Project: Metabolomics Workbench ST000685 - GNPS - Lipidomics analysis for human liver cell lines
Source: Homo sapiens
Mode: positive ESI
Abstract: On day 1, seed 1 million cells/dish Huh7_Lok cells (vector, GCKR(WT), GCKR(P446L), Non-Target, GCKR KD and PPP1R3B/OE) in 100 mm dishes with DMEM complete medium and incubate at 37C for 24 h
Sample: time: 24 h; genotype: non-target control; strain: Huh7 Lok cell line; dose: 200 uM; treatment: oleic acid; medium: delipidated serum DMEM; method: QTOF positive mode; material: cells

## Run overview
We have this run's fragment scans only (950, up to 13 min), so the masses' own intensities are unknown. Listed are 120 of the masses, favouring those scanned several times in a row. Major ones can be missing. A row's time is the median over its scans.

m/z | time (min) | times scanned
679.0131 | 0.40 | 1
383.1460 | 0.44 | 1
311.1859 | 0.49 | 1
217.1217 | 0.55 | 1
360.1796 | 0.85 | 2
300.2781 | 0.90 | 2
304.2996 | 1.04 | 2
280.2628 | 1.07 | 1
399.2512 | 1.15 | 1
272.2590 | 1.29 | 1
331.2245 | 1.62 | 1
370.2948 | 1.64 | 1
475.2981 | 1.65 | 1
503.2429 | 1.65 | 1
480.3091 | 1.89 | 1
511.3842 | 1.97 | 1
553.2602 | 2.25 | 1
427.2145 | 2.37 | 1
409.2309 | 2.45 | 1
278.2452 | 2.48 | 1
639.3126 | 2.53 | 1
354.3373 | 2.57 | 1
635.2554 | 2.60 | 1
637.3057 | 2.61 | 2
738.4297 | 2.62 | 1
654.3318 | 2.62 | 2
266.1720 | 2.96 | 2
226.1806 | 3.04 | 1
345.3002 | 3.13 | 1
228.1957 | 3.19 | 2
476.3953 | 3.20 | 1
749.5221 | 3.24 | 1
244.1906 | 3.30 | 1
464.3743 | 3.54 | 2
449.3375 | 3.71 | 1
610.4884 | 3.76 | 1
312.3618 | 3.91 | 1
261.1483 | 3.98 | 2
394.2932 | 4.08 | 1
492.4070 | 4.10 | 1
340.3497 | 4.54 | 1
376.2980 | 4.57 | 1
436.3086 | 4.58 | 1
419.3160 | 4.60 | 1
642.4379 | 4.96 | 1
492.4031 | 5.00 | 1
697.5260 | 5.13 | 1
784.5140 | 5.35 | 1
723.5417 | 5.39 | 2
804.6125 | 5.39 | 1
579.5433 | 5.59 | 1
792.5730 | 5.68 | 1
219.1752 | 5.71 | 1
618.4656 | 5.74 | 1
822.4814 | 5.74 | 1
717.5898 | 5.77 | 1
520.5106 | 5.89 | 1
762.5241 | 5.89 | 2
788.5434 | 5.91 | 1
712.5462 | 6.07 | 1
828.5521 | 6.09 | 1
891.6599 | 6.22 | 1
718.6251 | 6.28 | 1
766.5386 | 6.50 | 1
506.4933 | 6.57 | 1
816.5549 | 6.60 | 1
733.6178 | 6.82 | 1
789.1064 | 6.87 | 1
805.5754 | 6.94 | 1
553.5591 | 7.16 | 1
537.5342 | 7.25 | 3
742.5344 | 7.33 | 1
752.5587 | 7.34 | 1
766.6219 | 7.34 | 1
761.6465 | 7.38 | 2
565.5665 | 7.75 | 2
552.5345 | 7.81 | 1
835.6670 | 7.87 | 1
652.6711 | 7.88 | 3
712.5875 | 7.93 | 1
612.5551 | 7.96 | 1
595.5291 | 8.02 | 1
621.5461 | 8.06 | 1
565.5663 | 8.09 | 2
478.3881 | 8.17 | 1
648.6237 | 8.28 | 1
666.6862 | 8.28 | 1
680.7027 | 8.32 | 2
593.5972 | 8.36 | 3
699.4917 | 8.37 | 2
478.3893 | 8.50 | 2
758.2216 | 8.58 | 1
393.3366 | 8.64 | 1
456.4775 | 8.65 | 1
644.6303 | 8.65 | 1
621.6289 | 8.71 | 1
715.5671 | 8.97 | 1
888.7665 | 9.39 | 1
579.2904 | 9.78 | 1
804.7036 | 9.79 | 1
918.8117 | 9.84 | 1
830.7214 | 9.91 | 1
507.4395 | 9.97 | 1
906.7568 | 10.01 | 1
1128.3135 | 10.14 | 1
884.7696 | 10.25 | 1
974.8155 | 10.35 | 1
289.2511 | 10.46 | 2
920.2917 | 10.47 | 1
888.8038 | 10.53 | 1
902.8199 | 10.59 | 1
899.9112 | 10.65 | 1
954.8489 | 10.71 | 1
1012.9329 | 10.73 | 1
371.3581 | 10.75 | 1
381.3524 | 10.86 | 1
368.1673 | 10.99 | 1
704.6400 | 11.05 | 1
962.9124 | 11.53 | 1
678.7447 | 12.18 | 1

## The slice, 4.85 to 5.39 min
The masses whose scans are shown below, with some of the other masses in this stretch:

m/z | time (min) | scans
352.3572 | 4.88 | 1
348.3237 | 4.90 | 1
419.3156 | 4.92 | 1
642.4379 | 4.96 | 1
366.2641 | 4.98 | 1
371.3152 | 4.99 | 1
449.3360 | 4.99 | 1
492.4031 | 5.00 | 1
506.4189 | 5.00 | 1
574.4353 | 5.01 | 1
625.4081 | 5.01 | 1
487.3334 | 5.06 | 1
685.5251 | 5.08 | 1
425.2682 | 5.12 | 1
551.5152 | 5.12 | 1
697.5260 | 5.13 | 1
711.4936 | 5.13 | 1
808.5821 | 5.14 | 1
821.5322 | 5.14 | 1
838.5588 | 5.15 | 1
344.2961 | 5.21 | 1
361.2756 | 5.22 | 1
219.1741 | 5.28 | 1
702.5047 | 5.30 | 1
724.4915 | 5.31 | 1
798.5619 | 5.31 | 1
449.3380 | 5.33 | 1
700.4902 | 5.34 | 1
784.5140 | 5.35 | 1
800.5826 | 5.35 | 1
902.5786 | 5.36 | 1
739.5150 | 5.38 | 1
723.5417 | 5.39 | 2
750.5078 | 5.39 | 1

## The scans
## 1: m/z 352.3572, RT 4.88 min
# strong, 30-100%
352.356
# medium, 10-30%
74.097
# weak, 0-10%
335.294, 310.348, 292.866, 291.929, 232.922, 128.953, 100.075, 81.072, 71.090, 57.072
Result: Formula candidates: C23H46NO+, score 0.58. Top candidate: [M+H]+ of C23H45NO. Assuming C23H46NO+: peaks explained: 100.075 C5H10NO+, 74.097 C4H12N+.

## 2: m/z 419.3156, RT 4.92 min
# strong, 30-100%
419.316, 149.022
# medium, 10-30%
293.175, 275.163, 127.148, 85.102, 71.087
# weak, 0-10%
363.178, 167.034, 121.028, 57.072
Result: Likely Diisononyl phthalate, CC(C)CCCCCCOC(=O)c1ccccc1C(=O)OCCCCCCC(C)C or a close isomer (C26H42O4, [M+H]+). Likely class: Benzene and substituted derivatives.
Peaks: 85.102 C6H13+ | 127.148 C9H19+ | 149.022 C8H5O3+ | 275.163 C17H23O3+ | 293.175 C17H25O4+ | 419.316 C26H43O4+ (precursor)

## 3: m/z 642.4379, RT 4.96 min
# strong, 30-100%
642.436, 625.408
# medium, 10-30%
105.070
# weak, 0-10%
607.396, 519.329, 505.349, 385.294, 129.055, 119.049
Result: Best ion formula, uncertain: C38H60NO7+.
Ranked candidates for C38H56O7 [M+NH4]+: CCCCCCCCCCCCCCCC(=O)OCC(O)C1OC(c2ccc(C)cc2)OC2COC(c3ccc(C)cc3)OC21 (in silico), p=0.10 | other, p=0.90
Peaks: 105.070 C8H9+ | 385.294 C22H41O5+ | 505.349 C30H49O6+ | 625.408 C38H57O7+ (loss of NH3) | 642.436 C38H60NO7+ (precursor)

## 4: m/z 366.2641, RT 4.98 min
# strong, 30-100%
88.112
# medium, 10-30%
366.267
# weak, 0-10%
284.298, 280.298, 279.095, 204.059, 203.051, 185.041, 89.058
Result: Best ion formula, uncertain: C21H36NO4+. A better scan would help confirm this.
Peaks: 88.112 C5H14N+ | 366.267 C21H36NO4+ (precursor)

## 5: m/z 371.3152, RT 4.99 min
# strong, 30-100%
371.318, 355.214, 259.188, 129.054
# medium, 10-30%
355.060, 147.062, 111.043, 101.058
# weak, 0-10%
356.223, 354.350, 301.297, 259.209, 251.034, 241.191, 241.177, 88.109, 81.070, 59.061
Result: Likely Di(2-ethylhexyl) adipate, CCCCC(CC)COC(=O)CCCCC(=O)OCC(CC)CCCC (C22H42O4, [M+H]+). Likely class: Fatty Acyls. A better scan would help confirm this.
Ranked candidates for C22H42O4 [M+H]+: Di(2-ethylhexyl) adipate, CCCCC(CC)COC(=O)CCCCC(=O)OCC(CC)CCCC, p=0.84 | Dioctyl adipate, CCCCCCCCOC(=O)CCCCC(=O)OCCCCCCCC, p=0.03 | other, p=0.13
Peaks: 81.070 C6H9+ | 101.058 C5H9O2+ | 111.043 C6H7O2+ | 129.054 C6H9O3+ | 259.188 C14H27O4+ | 371.318 C22H43O4+ (precursor)

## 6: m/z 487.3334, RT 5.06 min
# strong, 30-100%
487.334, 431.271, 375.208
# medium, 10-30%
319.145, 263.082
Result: Likely formula C30H47O3P ([M+H]+, ion C30H48O3P+). Likely class: Benzene and substituted derivatives.
Ranked candidates for C30H47O3P [M+H]+: CCP(=O)(Oc1ccc(C(C)(C)C)cc1C(C)(C)C)Oc1ccc(C(C)(C)C)cc1C(C)(C)C (in silico), p=0.08 | bis(2,4-ditert-butyl-6-methylphenyl) hydrogen phosphite, Cc1cc(C(C)(C)C)cc(C(C)(C)C)c1OP(O)Oc1c(C)cc(C(C)(C)C)cc1C(C)(C)C, p=0.06 | bis(2,4-ditert-butylphenyl) ethyl phosphite, CCOP(Oc1ccc(C(C)(C)C)cc1C(C)(C)C)Oc1ccc(C(C)(C)C)cc1C(C)(C)C, p=0.04 | bis(2,6-ditert-butyl-4-methylphenyl) hydrogen phosphite, Cc1cc(C(C)(C)C)c(OP(O)Oc2c(C(C)(C)C)cc(C)cc2C(C)(C)C)c(C(C)(C)C)c1, p=0.04 | other, p=0.78
Peaks: 263.082 C14H16O3P+ | 319.145 C18H24O3P+ | 375.208 C22H32O3P+ | 431.271 C26H40O3P+ (loss of C4H8) | 487.334 C30H48O3P+ (precursor)

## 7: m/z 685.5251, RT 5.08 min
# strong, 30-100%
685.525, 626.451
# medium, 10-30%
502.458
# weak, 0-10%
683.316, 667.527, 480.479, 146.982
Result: Likely formula C36H75N2O6P ([M+Na]+, ion C36H75N2NaO6P+). Likely class: Sphingolipids.
Peaks: 146.982 C2H5NaO4P+ | 626.451 C33H66NNaO6P+ (loss of C3H9N) | 685.525 C36H75N2NaO6P+ (precursor)

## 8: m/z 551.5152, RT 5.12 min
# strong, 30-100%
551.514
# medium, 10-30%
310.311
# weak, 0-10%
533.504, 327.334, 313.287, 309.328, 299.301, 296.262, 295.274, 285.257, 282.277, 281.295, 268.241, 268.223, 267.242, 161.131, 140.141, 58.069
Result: Best ion formula, uncertain: C34H67N2O3+.
Peaks: 161.131 C12H17+ | 267.242 C16H31N2O+ | 281.295 C18H37N2+ | 282.277 C18H36NO+ | 285.257 C21H33+ | 295.274 C18H35N2O+ | 310.311 C20H40NO+ | 327.334 C20H43N2O+ | 533.504 C34H65N2O2+ (loss of H2O) | 551.514 C34H67N2O3+ (precursor)

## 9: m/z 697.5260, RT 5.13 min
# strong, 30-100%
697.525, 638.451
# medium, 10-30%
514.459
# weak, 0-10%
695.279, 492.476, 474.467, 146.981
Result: [M+Na]+ of SM 32:1;O2, C37H75N2O6P.
Peaks: 638.451 C34H66NNaO6P+ (loss of C3H9N) | 697.525 C37H75N2NaO6P+ (precursor)

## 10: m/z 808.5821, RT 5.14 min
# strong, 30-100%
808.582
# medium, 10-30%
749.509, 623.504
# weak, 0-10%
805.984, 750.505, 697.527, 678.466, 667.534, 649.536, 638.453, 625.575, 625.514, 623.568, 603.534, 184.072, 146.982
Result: Tentatively the lipid PC 38:5 (C46H82NO8P, [M+H]+).
Peaks: 184.072 C5H15NO4P+ | 603.534 C39H71O4+ | 697.527 C44H74O4P+ | 749.509 C43H74O8P+ (loss of C3H9N) | 750.505 C42H73NO8P+ (loss of C4H10) | 808.582 C46H83NO8P+ (precursor)

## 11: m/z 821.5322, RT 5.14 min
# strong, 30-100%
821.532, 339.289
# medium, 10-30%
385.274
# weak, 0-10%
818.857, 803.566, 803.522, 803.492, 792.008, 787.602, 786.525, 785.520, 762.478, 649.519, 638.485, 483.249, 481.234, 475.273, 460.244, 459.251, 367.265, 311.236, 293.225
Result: Best ion formula, uncertain: C46H78O10P+.
Peaks: 311.236 C22H31O+ | 339.289 C21H39O3+ | 385.274 C25H37O3+ | 481.234 C25H38O7P+ | 803.522 C46H76O9P+ (loss of H2O) | 821.532 C46H78O10P+ (precursor)

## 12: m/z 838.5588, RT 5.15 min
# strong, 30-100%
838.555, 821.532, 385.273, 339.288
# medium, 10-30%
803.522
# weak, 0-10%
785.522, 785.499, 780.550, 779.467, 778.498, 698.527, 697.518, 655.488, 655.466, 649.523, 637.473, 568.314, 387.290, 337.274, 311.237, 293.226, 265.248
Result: Best ion formula, uncertain: C46H81NO10P+.
Peaks: 339.288 C21H39O3+ | 385.273 C25H37O3+ | 780.550 C44H79NO8P+ (loss of C2H2O2) | 803.522 C46H76O9P+ (loss of H2O + NH3) | 821.532 C46H78O10P+ (loss of NH3) | 838.555 C46H81NO10P+ (precursor)

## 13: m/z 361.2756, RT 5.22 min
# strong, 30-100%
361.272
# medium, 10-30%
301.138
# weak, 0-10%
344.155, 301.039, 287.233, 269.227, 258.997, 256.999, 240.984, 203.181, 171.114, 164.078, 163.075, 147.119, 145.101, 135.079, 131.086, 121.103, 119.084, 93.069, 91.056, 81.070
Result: Best ion formula, uncertain: C23H37O3+.

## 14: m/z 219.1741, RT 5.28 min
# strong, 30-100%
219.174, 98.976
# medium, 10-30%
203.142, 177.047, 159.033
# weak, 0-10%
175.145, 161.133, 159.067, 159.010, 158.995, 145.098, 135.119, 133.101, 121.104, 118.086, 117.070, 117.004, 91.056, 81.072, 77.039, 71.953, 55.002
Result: Ion formula C15H23O+; adduct and structure open. A better scan would help confirm this. Some main peaks are unassigned, so the spectrum may be mixed.

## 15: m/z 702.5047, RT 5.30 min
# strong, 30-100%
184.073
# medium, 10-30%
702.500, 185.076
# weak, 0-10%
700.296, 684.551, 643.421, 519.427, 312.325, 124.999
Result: Fragments are those of a phosphatidylcholine. Mass fits PC 30:2, C38H72NO8P, as [M+H]+.
Peaks: 184.073 C5H15NO4P+ | 312.325 C20H42NO+ | 702.500 C38H73NO8P+ (precursor)

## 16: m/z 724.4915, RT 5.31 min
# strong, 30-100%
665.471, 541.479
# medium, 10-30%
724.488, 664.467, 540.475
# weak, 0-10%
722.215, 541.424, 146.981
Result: Appears at about the same time as scan 15, and the two masses fit one molecule, C38H72NO8P, as [M+H]+ there and [M+Na]+ here. That would make the ion C38H72NNaO8P+.
Peaks: 541.479 C33H65O5+ | 724.488 C38H72NNaO8P+ (precursor)

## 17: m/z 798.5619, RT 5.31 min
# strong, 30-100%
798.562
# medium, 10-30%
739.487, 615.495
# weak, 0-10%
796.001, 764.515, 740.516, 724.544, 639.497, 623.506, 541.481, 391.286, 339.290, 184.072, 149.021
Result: Probably PC 34:1;O, C42H82NO9P, as [M+Na]+.
Peaks: 149.021 C6H6NaO3+ | 391.286 C27H37NO+• | 541.481 C33H65O5+ | 739.487 C39H73NaO9P+ (loss of C3H9N) | 798.562 C42H82NNaO9P+ (precursor)

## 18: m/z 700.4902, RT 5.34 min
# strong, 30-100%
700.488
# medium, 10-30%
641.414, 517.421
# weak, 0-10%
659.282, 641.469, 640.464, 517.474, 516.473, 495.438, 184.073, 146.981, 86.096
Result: Tentatively the lipid PC 28:0 (C36H72NO8P, [M+Na]+).
Peaks: 146.981 C2H5NaO4P+ | 517.474 C31H66O3P+ | 640.464 C34H68NNaO6P+ (loss of C2H4O2) | 641.414 C33H63NaO8P+ (loss of C3H9N) | 700.488 C36H72NNaO8P+ (precursor)

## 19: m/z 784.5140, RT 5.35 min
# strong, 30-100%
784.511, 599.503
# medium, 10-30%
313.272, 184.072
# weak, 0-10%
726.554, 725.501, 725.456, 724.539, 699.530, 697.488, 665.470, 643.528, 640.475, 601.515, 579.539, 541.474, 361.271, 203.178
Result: Fragments are those of a phosphatidylserine. Mass fits PS 36:4, C42H74NO10P, as [M+H]+.
Peaks: 313.272 C19H37O3+ | 599.503 C39H67O4+ | 784.511 C42H75NO10P+ (precursor)

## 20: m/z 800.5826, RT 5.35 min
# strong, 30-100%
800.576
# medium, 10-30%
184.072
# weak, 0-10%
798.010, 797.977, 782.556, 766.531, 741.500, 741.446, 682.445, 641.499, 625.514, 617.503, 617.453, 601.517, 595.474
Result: Tentatively the lipid PC 36:3;O (C44H82NO9P, [M+H]+). Another ion of the same compound would help confirm this.
Peaks: 184.072 C5H15NO4P+ | 601.517 C39H69O4+ | 617.453 C34H66O7P+ | 617.503 C39H70O3P+ | 741.500 C41H74O9P+ (loss of C3H9N) | 766.531 C43H77NO8P+ | 800.576 C44H83NO9P+ (precursor)

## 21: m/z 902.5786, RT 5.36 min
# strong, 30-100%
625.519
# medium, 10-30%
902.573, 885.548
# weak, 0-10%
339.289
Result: Likely formula C47H81O13P ([M+NH4]+, ion C47H85NO13P+). Likely class: Glycerophospholipids.
Peaks: 339.289 C21H39O3+ | 625.519 C41H69O4+ | 885.548 C47H82O13P+ (loss of NH3) | 902.573 C47H85NO13P+ (precursor)

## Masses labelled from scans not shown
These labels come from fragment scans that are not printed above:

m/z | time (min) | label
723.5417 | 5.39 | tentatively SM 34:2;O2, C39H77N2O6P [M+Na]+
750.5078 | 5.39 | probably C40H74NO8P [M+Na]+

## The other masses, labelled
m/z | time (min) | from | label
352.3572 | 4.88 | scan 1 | not assigned
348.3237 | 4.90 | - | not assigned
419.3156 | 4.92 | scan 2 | likely Diisononyl phthalate or an isomer, C26H42O4 [M+H]+, usually a lab contaminant
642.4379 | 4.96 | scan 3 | tentatively C38H60NO7+
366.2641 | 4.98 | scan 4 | tentatively C21H36NO4+
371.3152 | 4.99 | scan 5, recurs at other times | likely Di(2-ethylhexyl) adipate, C22H42O4 [M+H]+, usually a lab contaminant (perhaps background, or a peak's tail)
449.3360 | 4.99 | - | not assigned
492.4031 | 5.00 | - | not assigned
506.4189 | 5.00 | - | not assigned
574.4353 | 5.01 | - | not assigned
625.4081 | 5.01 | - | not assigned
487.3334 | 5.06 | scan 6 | probably C30H47O3P [M+H]+
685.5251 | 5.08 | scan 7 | probably C36H75N2O6P [M+Na]+
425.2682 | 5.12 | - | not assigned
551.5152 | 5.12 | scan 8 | tentatively C34H67N2O3+
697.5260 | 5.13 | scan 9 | SM 32:1;O2, C37H75N2O6P [M+Na]+
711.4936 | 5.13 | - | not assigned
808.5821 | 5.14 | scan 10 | tentatively PC 38:5, C46H82NO8P [M+H]+
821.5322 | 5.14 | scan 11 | tentatively C46H78O10P+
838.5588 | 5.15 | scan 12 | tentatively C46H81NO10P+
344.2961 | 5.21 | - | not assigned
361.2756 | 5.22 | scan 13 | tentatively C23H37O3+
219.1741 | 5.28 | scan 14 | probably C15H23O+ (the spectrum may be mixed)
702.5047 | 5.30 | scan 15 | PC 30:2, C38H72NO8P [M+H]+
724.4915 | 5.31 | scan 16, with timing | probably [M+Na]+ of the molecule that gives 702.5047 (PC 30:2)
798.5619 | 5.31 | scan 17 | likely PC 34:1;O, C42H82NO9P [M+Na]+
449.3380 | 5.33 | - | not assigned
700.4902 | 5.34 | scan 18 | tentatively PC 28:0, C36H72NO8P [M+Na]+
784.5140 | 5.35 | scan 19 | PS 36:4, C42H74NO10P [M+H]+
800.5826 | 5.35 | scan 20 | tentatively PC 36:3;O, C44H82NO9P [M+H]+
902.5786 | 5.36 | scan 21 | probably C47H81O13P [M+NH4]+
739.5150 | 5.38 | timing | probably [M+K]+ of the molecule that gives 723.5417 (tentatively SM 34:2;O2)

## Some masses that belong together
- At 5.30 min, 2 masses probably come from one molecule, PC 30:2 (C38H72NO8P): 702.5047 [M+H]+ and 724.4915 [M+Na]+.
- At 5.39 min, 2 masses probably come from one molecule, tentatively SM 34:2;O2 (C39H77N2O6P): 723.5417 [M+Na]+ and 739.5150 [M+K]+.